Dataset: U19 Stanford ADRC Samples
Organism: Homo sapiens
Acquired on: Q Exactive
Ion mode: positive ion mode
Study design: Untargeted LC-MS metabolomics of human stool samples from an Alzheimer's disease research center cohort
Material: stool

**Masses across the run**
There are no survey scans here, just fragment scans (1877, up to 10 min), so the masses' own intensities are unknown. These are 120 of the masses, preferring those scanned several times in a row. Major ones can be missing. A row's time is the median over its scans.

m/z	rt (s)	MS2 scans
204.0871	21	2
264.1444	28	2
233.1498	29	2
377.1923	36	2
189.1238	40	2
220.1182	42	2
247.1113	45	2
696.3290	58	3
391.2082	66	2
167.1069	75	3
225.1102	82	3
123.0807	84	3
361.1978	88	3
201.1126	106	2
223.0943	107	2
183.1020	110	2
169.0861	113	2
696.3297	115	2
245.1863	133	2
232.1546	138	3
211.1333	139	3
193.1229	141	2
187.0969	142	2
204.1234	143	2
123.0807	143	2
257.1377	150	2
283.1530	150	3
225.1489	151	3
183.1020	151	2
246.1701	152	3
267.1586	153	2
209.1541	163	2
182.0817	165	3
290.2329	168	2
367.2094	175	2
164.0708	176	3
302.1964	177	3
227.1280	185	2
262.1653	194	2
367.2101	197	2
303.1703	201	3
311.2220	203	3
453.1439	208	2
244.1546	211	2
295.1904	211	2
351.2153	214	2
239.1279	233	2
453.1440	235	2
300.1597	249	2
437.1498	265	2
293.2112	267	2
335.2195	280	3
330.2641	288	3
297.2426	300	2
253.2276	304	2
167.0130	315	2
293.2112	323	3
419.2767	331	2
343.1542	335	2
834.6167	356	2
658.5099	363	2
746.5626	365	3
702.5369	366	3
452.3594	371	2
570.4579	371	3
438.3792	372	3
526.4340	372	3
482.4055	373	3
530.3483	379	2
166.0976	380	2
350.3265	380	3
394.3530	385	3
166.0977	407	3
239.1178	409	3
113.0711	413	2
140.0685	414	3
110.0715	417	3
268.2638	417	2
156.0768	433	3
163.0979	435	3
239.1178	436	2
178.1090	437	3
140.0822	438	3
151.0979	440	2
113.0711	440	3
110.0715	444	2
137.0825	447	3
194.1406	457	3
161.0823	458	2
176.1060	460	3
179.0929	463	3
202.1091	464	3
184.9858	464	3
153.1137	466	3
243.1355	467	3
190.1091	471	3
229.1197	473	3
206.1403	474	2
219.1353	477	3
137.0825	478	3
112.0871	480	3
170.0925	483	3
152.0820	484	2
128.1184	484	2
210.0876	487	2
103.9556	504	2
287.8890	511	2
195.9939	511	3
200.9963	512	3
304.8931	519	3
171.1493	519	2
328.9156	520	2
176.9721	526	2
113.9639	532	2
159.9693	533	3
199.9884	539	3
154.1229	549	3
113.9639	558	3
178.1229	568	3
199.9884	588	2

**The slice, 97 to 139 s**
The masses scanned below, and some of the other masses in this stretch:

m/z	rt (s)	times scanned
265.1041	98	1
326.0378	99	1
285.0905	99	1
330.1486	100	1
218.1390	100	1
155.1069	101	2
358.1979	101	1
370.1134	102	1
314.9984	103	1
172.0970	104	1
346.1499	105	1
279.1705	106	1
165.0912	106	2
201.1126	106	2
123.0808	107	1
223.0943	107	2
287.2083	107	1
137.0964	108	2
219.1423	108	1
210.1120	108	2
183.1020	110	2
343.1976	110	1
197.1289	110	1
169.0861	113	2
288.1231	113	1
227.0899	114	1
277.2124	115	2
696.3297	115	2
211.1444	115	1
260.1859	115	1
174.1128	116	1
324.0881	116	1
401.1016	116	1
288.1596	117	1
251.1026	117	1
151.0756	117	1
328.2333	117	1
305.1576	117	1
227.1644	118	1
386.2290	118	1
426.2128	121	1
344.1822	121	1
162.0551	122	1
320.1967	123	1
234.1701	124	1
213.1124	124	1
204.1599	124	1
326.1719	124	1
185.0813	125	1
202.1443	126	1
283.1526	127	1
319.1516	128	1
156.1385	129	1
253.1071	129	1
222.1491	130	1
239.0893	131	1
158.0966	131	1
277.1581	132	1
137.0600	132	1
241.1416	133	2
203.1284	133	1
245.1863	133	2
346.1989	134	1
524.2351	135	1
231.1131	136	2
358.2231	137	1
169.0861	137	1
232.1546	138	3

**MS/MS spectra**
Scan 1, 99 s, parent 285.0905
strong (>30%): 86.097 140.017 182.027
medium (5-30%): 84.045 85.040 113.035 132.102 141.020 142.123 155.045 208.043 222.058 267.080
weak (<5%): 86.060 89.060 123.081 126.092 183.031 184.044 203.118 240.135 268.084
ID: Ion C12H17N2O4S+, likely [M+H]+ of C12H16N2O4S; structure open.
Peaks:
267.080 C12H15N2O3S+ loss of H2O
222.058 C11H12NO2S+ loss of CH5NO2
208.043 C10H10NO2S+ loss of C2H7NO2
184.044 C8H10NO2S+
182.027 C8H8NO2S+
155.045 C6H7N2O3+
140.017 C6H6NOS+
132.102 C6H14NO2+
126.092 C7H12NO+
113.035 C4H5N2O2+
86.097 C5H12N+
86.060 C4H8NO+
85.040 C3H5N2O+
84.045 C4H6NO+

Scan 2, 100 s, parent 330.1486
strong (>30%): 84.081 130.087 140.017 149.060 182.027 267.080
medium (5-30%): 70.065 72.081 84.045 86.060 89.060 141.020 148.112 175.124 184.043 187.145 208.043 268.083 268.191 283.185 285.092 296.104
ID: Precursor loses C2H7N to 285.092. Ranked ion formulas (unconfirmed): C14H24N3O4S+ 0.65. If right, neutral C14H23N3O4S, [M+H]+. Assuming C14H24N3O4S+: fragment formulas: 285.092 C12H17N2O4S+, 267.080 C12H15N2O3S+, 187.145 C9H19N2O2+, 184.043 C8H10NO2S+, 182.027 C8H8NO2S+, 175.124 C11H15N2+, 149.060 C9H9O2+, 148.112 C10H14N+, 140.017 C6H6NOS+, 130.087 C6H12NO2+, 86.060 C4H8NO+, 84.081 C5H10N+, 84.045 C4H6NO+, 72.081 C4H10N+, 70.065 C4H8N+. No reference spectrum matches.

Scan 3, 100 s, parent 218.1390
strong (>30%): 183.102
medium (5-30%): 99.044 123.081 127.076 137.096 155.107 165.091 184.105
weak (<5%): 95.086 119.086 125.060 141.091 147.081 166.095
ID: Composition C10H20NO4+; not identified further.
Peaks:
183.102 C10H15O3+ loss of H2O + NH3
165.091 C10H13O2+ loss of 2 H2O + NH3
155.107 C9H15O2+ loss of CH5NO2
137.096 C9H13O+
127.076 C7H11O2+ loss of C3H9NO2
123.081 C8H11O+
99.044 C5H7O2+

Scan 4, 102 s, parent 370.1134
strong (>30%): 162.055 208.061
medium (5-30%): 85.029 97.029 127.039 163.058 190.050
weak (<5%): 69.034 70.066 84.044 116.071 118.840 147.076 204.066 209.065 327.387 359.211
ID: Composition C16H20NO9+; not identified further.
Peaks:
208.061 C10H10NO4+
190.050 C10H8NO3+
162.055 C9H8NO2+
127.039 C6H7O3+
97.029 C5H5O2+
85.029 C4H5O2+
70.066 C4H8N+
69.034 C4H5O+

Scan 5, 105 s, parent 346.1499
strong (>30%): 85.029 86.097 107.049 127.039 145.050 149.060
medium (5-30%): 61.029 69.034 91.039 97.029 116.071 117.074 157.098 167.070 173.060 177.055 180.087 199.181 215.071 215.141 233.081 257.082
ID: Composition C15H24NO8+; not identified further. Likely class: Organooxygen compounds.
Peaks:
257.082 C15H13O4+
233.081 C13H13O4+
215.071 C13H11O3+
180.087 C6H14NO5+
177.055 C10H9O3+
173.060 C11H9O2+
167.070 C9H11O3+
149.060 C9H9O2+
145.050 C6H9O4+
127.039 C6H7O3+
107.049 C7H7O+
97.029 C5H5O2+
91.039 C3H7O3+
85.029 C4H5O2+
69.034 C4H5O+
61.029 C2H5O2+

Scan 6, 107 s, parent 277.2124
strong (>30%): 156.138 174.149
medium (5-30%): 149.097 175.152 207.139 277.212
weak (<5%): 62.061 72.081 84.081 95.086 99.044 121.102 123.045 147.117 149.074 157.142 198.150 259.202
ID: Ion formula probably C13H29N2O4+.
Peaks:
277.212 C13H29N2O4+ (precursor)
174.149 C9H20NO2+
156.138 C9H18NO+
149.097 C10H13O+

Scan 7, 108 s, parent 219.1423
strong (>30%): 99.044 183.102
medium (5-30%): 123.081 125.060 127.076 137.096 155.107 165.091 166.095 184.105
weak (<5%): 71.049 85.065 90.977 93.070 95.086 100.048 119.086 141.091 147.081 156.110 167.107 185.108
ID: Ion C10H20NO4+, likely [M+NH4]+ of C10H16O4; structure open. The selected precursor is its M+1 isotope peak.

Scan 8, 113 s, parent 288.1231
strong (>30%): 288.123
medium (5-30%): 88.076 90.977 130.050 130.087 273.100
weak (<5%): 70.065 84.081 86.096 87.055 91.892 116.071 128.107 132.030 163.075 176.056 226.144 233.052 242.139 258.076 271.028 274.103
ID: Composition C16H18NO4+; not identified further.
Structure candidates for C16H17NO4 [M+H]+, most likely first:
1,2,5,8-tetramethoxy-9H-carbazole, COc1ccc2c([nH]c3c(OC)ccc(OC)c32)c1OC, p=6%
COc1c(O)ccc2c3c(c(=O)n(C)c12)C=CC(C)(C)O3, p=4%
7,8-dimethoxy-2,2-dimethyl-6H-pyrano[3,2-c]quinolin-5-one, COc1ccc2c3c(c(=O)[nH]c2c1OC)C=CC(C)(C)O3, p=4%
none of these, p=86%
Peaks:
288.123 C16H18NO4+ (precursor)
273.100 C15H15NO4+•
258.076 C14H12NO4+ loss of C2H6
163.075 C10H11O2+
132.030 C4H6NO4+
130.087 C6H12NO2+
130.050 C5H8NO3+
116.071 C5H10NO2+
88.076 C4H10NO+
86.096 C5H12N+
84.081 C5H10N+
70.065 C4H8N+

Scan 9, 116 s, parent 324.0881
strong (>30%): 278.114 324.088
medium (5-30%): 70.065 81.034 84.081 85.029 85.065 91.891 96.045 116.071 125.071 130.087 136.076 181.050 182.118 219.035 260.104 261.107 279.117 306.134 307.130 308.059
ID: Fragments with one fitting formula: 136.076 C8H10NO+, 130.087 C6H12NO2+, 125.071 C6H9N2O+, 116.071 C5H10NO2+, 96.045 C5H6NO+, 85.065 C5H9O+, 85.029 C4H5O2+, 84.081 C5H10N+, 81.034 C5H5O+, 70.065 C4H8N+. Commonly read as 84.081 (lysine or pipecolate immonium), 70.065 (proline immonium), though other structures fit. No confident formula. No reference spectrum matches.

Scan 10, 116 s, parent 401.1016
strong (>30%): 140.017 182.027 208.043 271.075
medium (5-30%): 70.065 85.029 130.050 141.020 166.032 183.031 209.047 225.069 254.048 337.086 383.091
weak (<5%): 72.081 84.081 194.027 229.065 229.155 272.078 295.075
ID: Ion C16H21N2O8S+, likely [M+H]+ of C16H20N2O8S; structure open. Likely class: Carboxylic acids and derivatives.
Peaks:
383.091 C16H19N2O7S+ loss of H2O
337.086 C15H17N2O5S+ loss of CH2O2 + H2O
271.075 C11H15N2O4S+
254.048 C11H12NO4S+
225.069 C10H13N2O2S+
208.043 C10H10NO2S+
182.027 C8H8NO2S+
166.032 C8H8NOS+
140.017 C6H6NOS+
130.050 C5H8NO3+
85.029 C4H5O2+
72.081 C4H10N+
70.065 C4H8N+

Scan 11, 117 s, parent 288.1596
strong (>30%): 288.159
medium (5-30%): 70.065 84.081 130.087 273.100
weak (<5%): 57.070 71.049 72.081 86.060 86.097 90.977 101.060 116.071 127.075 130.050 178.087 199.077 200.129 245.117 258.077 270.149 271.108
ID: Ion C17H22NO3+, likely [M+H]+ of C17H21NO3; structure open.
Structure candidates for C17H21NO3 [M+H]+, most likely first:
galanthamine, COc1ccc2c3c1OC1CC(O)C=CC31CCN(C)C2, p=18%
Dihydromorphine, CN1CCC23c4c5ccc(O)c4OC2C(O)CCC3C1C5, p=9%
Mesembrenone, COc1ccc(C23C=CC(=O)CC2N(C)CC3)cc1OC, p=8%
CN1CCc2ccc(O)c3c2C2(C=CC(O)CC2O3)CC1, p=5%
none of these, p=60%
Peaks:
288.159 C17H22NO3+ (precursor)
270.149 C17H20NO2+ loss of H2O
245.117 C15H17O3+ loss of C2H5N
200.129 C10H18NO3+ loss of C7H4
199.077 C13H11O2+ loss of C4H11NO
178.087 C10H12NO2+
130.087 C6H12NO2+
130.050 C5H8NO3+
127.075 C7H11O2+
116.071 C5H10NO2+
101.060 C5H9O2+
86.097 C5H12N+
86.060 C4H8NO+
84.081 C5H10N+
72.081 C4H10N+
71.049 C4H7O+
70.065 C4H8N+
57.070 C4H9+

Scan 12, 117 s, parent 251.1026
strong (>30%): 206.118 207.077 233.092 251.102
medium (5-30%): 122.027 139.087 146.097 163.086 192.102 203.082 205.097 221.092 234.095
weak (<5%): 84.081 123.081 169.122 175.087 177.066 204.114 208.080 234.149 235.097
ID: Composition C12H15N2O4+; not identified further.
Peaks:
251.102 C12H15N2O4+ (precursor)
233.092 C12H13N2O3+ loss of H2O
221.092 C11H13N2O3+ loss of CH2O
207.077 C10H11N2O3+ loss of C2H4O
205.097 C11H13N2O2+ loss of CH2O2
203.082 C11H11N2O2+ loss of CH4O2
192.102 C11H14NO2+ loss of CHNO2
177.066 C9H9N2O2+ loss of C3H6O2
175.087 C10H11N2O+ loss of C2H4O3
163.086 C9H11N2O+ loss of C3H4O3
146.097 C10H12N+
139.087 C7H11N2O+
123.081 C8H11O+
84.081 C5H10N+

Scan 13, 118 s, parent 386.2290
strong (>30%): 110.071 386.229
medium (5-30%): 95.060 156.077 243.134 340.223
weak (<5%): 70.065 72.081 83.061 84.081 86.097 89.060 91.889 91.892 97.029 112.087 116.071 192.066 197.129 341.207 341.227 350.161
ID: Ion formula probably C18H32N3O6+. Likely class: Carboxylic acids and derivatives.
Peaks:
386.229 C18H32N3O6+ (precursor)
341.207 C17H29N2O5+ loss of CH3NO
340.223 C17H30N3O4+ loss of CH2O2
243.134 C11H19N2O4+
197.129 C10H17N2O2+
192.066 C10H10NO3+
156.077 C6H10N3O2+
116.071 C5H10NO2+
112.087 C5H10N3+
110.071 C5H8N3+
97.029 C5H5O2+
95.060 C5H7N2+
89.060 C4H9O2+
86.097 C5H12N+
84.081 C5H10N+
83.061 C4H7N2+
72.081 C4H10N+
70.065 C4H8N+

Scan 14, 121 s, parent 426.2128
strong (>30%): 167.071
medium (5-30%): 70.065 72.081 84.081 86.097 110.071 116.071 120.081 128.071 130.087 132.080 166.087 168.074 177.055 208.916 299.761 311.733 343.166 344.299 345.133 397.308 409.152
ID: Composition C21H32NO8+; not identified further.
Peaks:
345.133 C19H21O6+
177.055 C10H9O3+
167.071 C9H11O3+
166.087 C9H12NO2+

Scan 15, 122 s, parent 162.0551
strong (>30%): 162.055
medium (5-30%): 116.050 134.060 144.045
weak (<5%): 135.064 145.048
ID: Composition C9H8NO2+; not identified further.
Peaks:
162.055 C9H8NO2+ (precursor)
144.045 C9H6NO+ loss of H2O
134.060 C8H8NO+ loss of CO
116.050 C8H6N+ loss of CH2O2

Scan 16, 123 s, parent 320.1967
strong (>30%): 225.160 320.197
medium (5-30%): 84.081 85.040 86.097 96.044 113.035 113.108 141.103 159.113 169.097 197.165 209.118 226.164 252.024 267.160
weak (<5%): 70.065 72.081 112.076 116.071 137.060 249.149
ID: Composition C17H26N3O3+; not identified further.
Peaks:
320.197 C17H26N3O3+ (precursor)
249.149 C15H21O3+ loss of C2H5N3
225.160 C12H21N2O2+ loss of C5H5NO
209.118 C12H17O3+
197.165 C11H21N2O+
169.097 C8H13N2O2+
159.113 C7H15N2O2+
141.103 C7H13N2O+
137.060 C8H9O2+
116.071 C5H10NO2+
113.108 C6H13N2+
113.035 C4H5N2O2+
112.076 C6H10NO+
96.044 C5H6NO+
86.097 C5H12N+
85.040 C3H5N2O+
84.081 C5H10N+
72.081 C4H10N+
70.065 C4H8N+

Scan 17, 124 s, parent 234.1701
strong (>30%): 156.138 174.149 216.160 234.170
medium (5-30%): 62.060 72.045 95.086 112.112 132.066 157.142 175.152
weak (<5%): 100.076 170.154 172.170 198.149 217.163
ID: Composition C11H24NO4+; not identified further.
Peaks:
234.170 C11H24NO4+ (precursor)
216.160 C11H22NO3+ loss of H2O
198.149 C11H20NO2+ loss of 2 H2O
174.149 C9H20NO2+ loss of C2H4O2
156.138 C9H18NO+ loss of C2H6O3
132.066 C5H10NO3+
112.112 C7H14N+
95.086 C7H11+
72.045 C3H6NO+
62.060 C2H8NO+

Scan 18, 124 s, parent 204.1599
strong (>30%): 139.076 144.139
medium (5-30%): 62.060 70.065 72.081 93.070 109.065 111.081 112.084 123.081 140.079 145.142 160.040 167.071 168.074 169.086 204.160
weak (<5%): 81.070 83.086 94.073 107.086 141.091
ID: Ion formula probably C10H22NO3+.
Peaks:
204.160 C10H22NO3+ (precursor)
144.139 C8H18NO+ loss of C2H4O2
141.091 C8H13O2+
123.081 C8H11O+
111.081 C7H11O+
109.065 C7H9O+
107.086 C8H11+
93.070 C7H9+
83.086 C6H11+
81.070 C6H9+
72.081 C4H10N+
70.065 C4H8N+
62.060 C2H8NO+

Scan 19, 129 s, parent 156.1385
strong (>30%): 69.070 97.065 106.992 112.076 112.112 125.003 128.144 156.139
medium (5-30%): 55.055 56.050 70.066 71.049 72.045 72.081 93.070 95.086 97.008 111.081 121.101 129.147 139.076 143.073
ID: Composition C9H18NO+; not identified further.
Peaks:
156.139 C9H18NO+ (precursor)
128.144 C8H18N+ loss of CO
121.101 C9H13+ loss of H2O + NH3
112.112 C7H14N+ loss of C2H4O
112.076 C6H10NO+ loss of C3H8
111.081 C7H11O+ loss of C2H7N
97.065 C6H9O+ loss of C3H9N
95.086 C7H11+ loss of C2H7NO
93.070 C7H9+
72.081 C4H10N+ loss of C5H8O
72.045 C3H6NO+ loss of C6H12
71.049 C4H7O+ loss of C5H11N
70.066 C4H8N+ loss of C5H10O
69.070 C5H9+ loss of C4H9NO
56.050 C3H6N+
55.055 C4H7+

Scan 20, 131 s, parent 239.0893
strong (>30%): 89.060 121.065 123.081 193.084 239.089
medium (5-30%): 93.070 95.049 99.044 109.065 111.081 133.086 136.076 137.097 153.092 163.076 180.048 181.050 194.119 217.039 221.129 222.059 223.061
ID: Composition C10H16NaO5+; not identified further. Another ion of the same compound would help confirm this.
Peaks:
239.089 C10H16NaO5+ (precursor)
193.084 C9H14NaO3+ loss of CH2O2
163.076 C10H11O2+
153.092 C9H13O2+ loss of CH3NaO3
137.097 C9H13O+
133.086 C6H13O3+
123.081 C8H11O+
121.065 C8H9O+
111.081 C7H11O+
109.065 C7H9O+
99.044 C5H7O2+
95.049 C6H7O+
93.070 C7H9+
89.060 C4H9O2+

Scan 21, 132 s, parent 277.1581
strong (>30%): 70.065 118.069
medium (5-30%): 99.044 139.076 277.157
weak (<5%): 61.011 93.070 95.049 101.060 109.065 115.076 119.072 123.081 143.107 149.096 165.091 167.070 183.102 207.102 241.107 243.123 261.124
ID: Ion C12H25N2O3S+, likely [M+H]+ of C12H24N2O3S; structure open.
Peaks:
277.157 C12H25N2O3S+ (precursor)
183.102 C10H15O3+
139.076 C8H11O2+
123.081 C8H11O+
118.069 C5H12NS+
101.060 C5H9O2+
99.044 C5H7O2+
70.065 C4H8N+

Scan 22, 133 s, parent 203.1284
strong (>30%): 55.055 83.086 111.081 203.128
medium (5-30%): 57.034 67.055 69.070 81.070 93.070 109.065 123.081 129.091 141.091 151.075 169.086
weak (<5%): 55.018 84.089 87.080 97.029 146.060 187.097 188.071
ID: Composition C10H19O4+; not identified further.
Structure candidates, most likely first:
O=C(CCCCCCO)OCC(O)CO as [M+H-H2O]+ (in silico), p=11%
2,3-dihydroxypropyl hept-4-enoate, CCC=CCCC(=O)OCC(O)CO as [M+H]+, p=4%
none of these, p=85%
Peaks:
203.128 C10H19O4+ (precursor)
169.086 C9H13O3+
151.075 C9H11O2+
141.091 C8H13O2+ loss of C2H6O2
129.091 C7H13O2+ loss of C3H6O2
123.081 C8H11O+
111.081 C7H11O+ loss of C3H8O3
109.065 C7H9O+
97.029 C5H5O2+
93.070 C7H9+
83.086 C6H11+
81.070 C6H9+
69.070 C5H9+
67.055 C5H7+
57.034 C3H5O+
55.055 C4H7+

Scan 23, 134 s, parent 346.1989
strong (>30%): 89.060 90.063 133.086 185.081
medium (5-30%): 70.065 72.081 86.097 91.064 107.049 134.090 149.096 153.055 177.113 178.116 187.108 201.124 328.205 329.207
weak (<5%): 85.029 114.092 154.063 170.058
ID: Ion C15H28N3O6+, likely [M+H]+ of C15H27N3O6; structure open.
Peaks:
201.124 C9H17N2O3+
187.108 C8H15N2O3+
185.081 C9H13O4+
177.113 C8H17O4+
153.055 C8H9O3+
149.096 C10H13O+
133.086 C6H13O3+
114.092 C6H12NO+
107.049 C7H7O+
89.060 C4H9O2+
86.097 C5H12N+
85.029 C4H5O2+
72.081 C4H10N+
70.065 C4H8N+

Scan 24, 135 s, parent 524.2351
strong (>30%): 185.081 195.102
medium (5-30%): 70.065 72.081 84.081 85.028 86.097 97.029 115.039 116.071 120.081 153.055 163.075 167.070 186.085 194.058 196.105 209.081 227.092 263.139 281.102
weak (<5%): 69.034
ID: Composition C22H38NO13+; not identified further. A better scan would help confirm this.
Peaks:
281.102 C14H17O6+
227.092 C11H15O5+
209.081 C11H13O4+
195.102 C11H15O3+
185.081 C9H13O4+
167.070 C9H11O3+
163.075 C10H11O2+
153.055 C8H9O3+
115.039 C5H7O3+
97.029 C5H5O2+
85.028 C4H5O2+
69.034 C4H5O+

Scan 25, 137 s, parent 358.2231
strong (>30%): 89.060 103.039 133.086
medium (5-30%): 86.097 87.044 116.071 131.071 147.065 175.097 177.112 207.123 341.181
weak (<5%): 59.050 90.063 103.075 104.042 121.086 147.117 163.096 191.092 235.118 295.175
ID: Ion formula probably C18H32NO6+. The call may need more than this one scan.
Peaks:
235.118 C10H19O6+
207.123 C9H19O5+
177.112 C8H17O4+
175.097 C8H15O4+
147.065 C6H11O4+
133.086 C6H13O3+
131.071 C6H11O3+
103.075 C5H11O2+
103.039 C4H7O3+
89.060 C4H9O2+
87.044 C4H7O2+

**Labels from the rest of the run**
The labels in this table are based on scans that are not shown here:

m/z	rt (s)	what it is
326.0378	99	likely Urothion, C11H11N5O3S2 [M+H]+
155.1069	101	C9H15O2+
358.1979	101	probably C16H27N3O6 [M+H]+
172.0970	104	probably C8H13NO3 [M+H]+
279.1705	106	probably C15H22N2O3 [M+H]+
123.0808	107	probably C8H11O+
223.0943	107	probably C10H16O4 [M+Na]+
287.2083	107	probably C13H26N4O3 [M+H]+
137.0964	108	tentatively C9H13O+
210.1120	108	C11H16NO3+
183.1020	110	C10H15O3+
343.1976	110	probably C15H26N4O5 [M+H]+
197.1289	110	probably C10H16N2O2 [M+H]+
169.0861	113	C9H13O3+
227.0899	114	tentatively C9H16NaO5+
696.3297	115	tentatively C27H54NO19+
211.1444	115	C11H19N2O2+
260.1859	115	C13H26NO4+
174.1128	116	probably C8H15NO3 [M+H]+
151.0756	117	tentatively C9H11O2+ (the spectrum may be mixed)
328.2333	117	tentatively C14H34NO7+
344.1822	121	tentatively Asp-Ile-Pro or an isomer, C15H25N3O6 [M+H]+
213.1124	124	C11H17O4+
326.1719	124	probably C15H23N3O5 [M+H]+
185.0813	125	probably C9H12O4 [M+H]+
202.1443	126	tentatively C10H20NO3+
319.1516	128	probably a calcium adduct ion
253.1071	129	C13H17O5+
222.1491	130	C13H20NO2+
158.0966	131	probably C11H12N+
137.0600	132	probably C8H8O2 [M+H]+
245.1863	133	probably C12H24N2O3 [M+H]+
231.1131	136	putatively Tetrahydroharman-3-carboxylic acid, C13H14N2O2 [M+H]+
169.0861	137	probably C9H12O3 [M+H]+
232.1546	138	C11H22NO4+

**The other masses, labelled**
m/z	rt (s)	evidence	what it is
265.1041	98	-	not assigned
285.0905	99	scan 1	probably C12H16N2O4S [M+H]+
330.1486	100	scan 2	not assigned
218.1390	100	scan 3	C10H20NO4+
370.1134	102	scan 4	C16H20NO9+
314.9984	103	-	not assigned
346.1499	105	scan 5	C15H24NO8+
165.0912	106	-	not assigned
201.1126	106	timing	probably [M+H]+ of the molecule that gives 223.0943 (C10H16O4)
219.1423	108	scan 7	perhaps an isotope peak of C10H20NO4+
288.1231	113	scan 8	C16H18NO4+
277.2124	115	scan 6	tentatively C13H29N2O4+
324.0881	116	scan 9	not assigned
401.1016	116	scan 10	probably C16H20N2O8S [M+H]+
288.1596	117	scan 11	probably C17H21NO3 [M+H]+
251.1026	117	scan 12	C12H15N2O4+
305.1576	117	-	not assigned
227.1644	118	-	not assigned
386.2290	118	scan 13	tentatively C18H32N3O6+
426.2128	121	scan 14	C21H32NO8+
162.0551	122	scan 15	C9H8NO2+
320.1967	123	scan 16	C17H26N3O3+
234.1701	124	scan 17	C11H24NO4+
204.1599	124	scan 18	tentatively C10H22NO3+
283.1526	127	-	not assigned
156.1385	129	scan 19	C9H18NO+
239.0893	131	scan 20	probably C10H16NaO5+
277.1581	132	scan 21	probably C12H24N2O3S [M+H]+
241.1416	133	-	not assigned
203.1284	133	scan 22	C10H19O4+
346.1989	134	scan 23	probably C15H27N3O6 [M+H]+
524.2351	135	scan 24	probably C22H38NO13+
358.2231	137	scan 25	tentatively C18H32NO6+

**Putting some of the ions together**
- At 107 s, 2 masses probably come from one molecule, C10H16O4: 223.0943 [M+Na]+ and 201.1126 [M+H]+.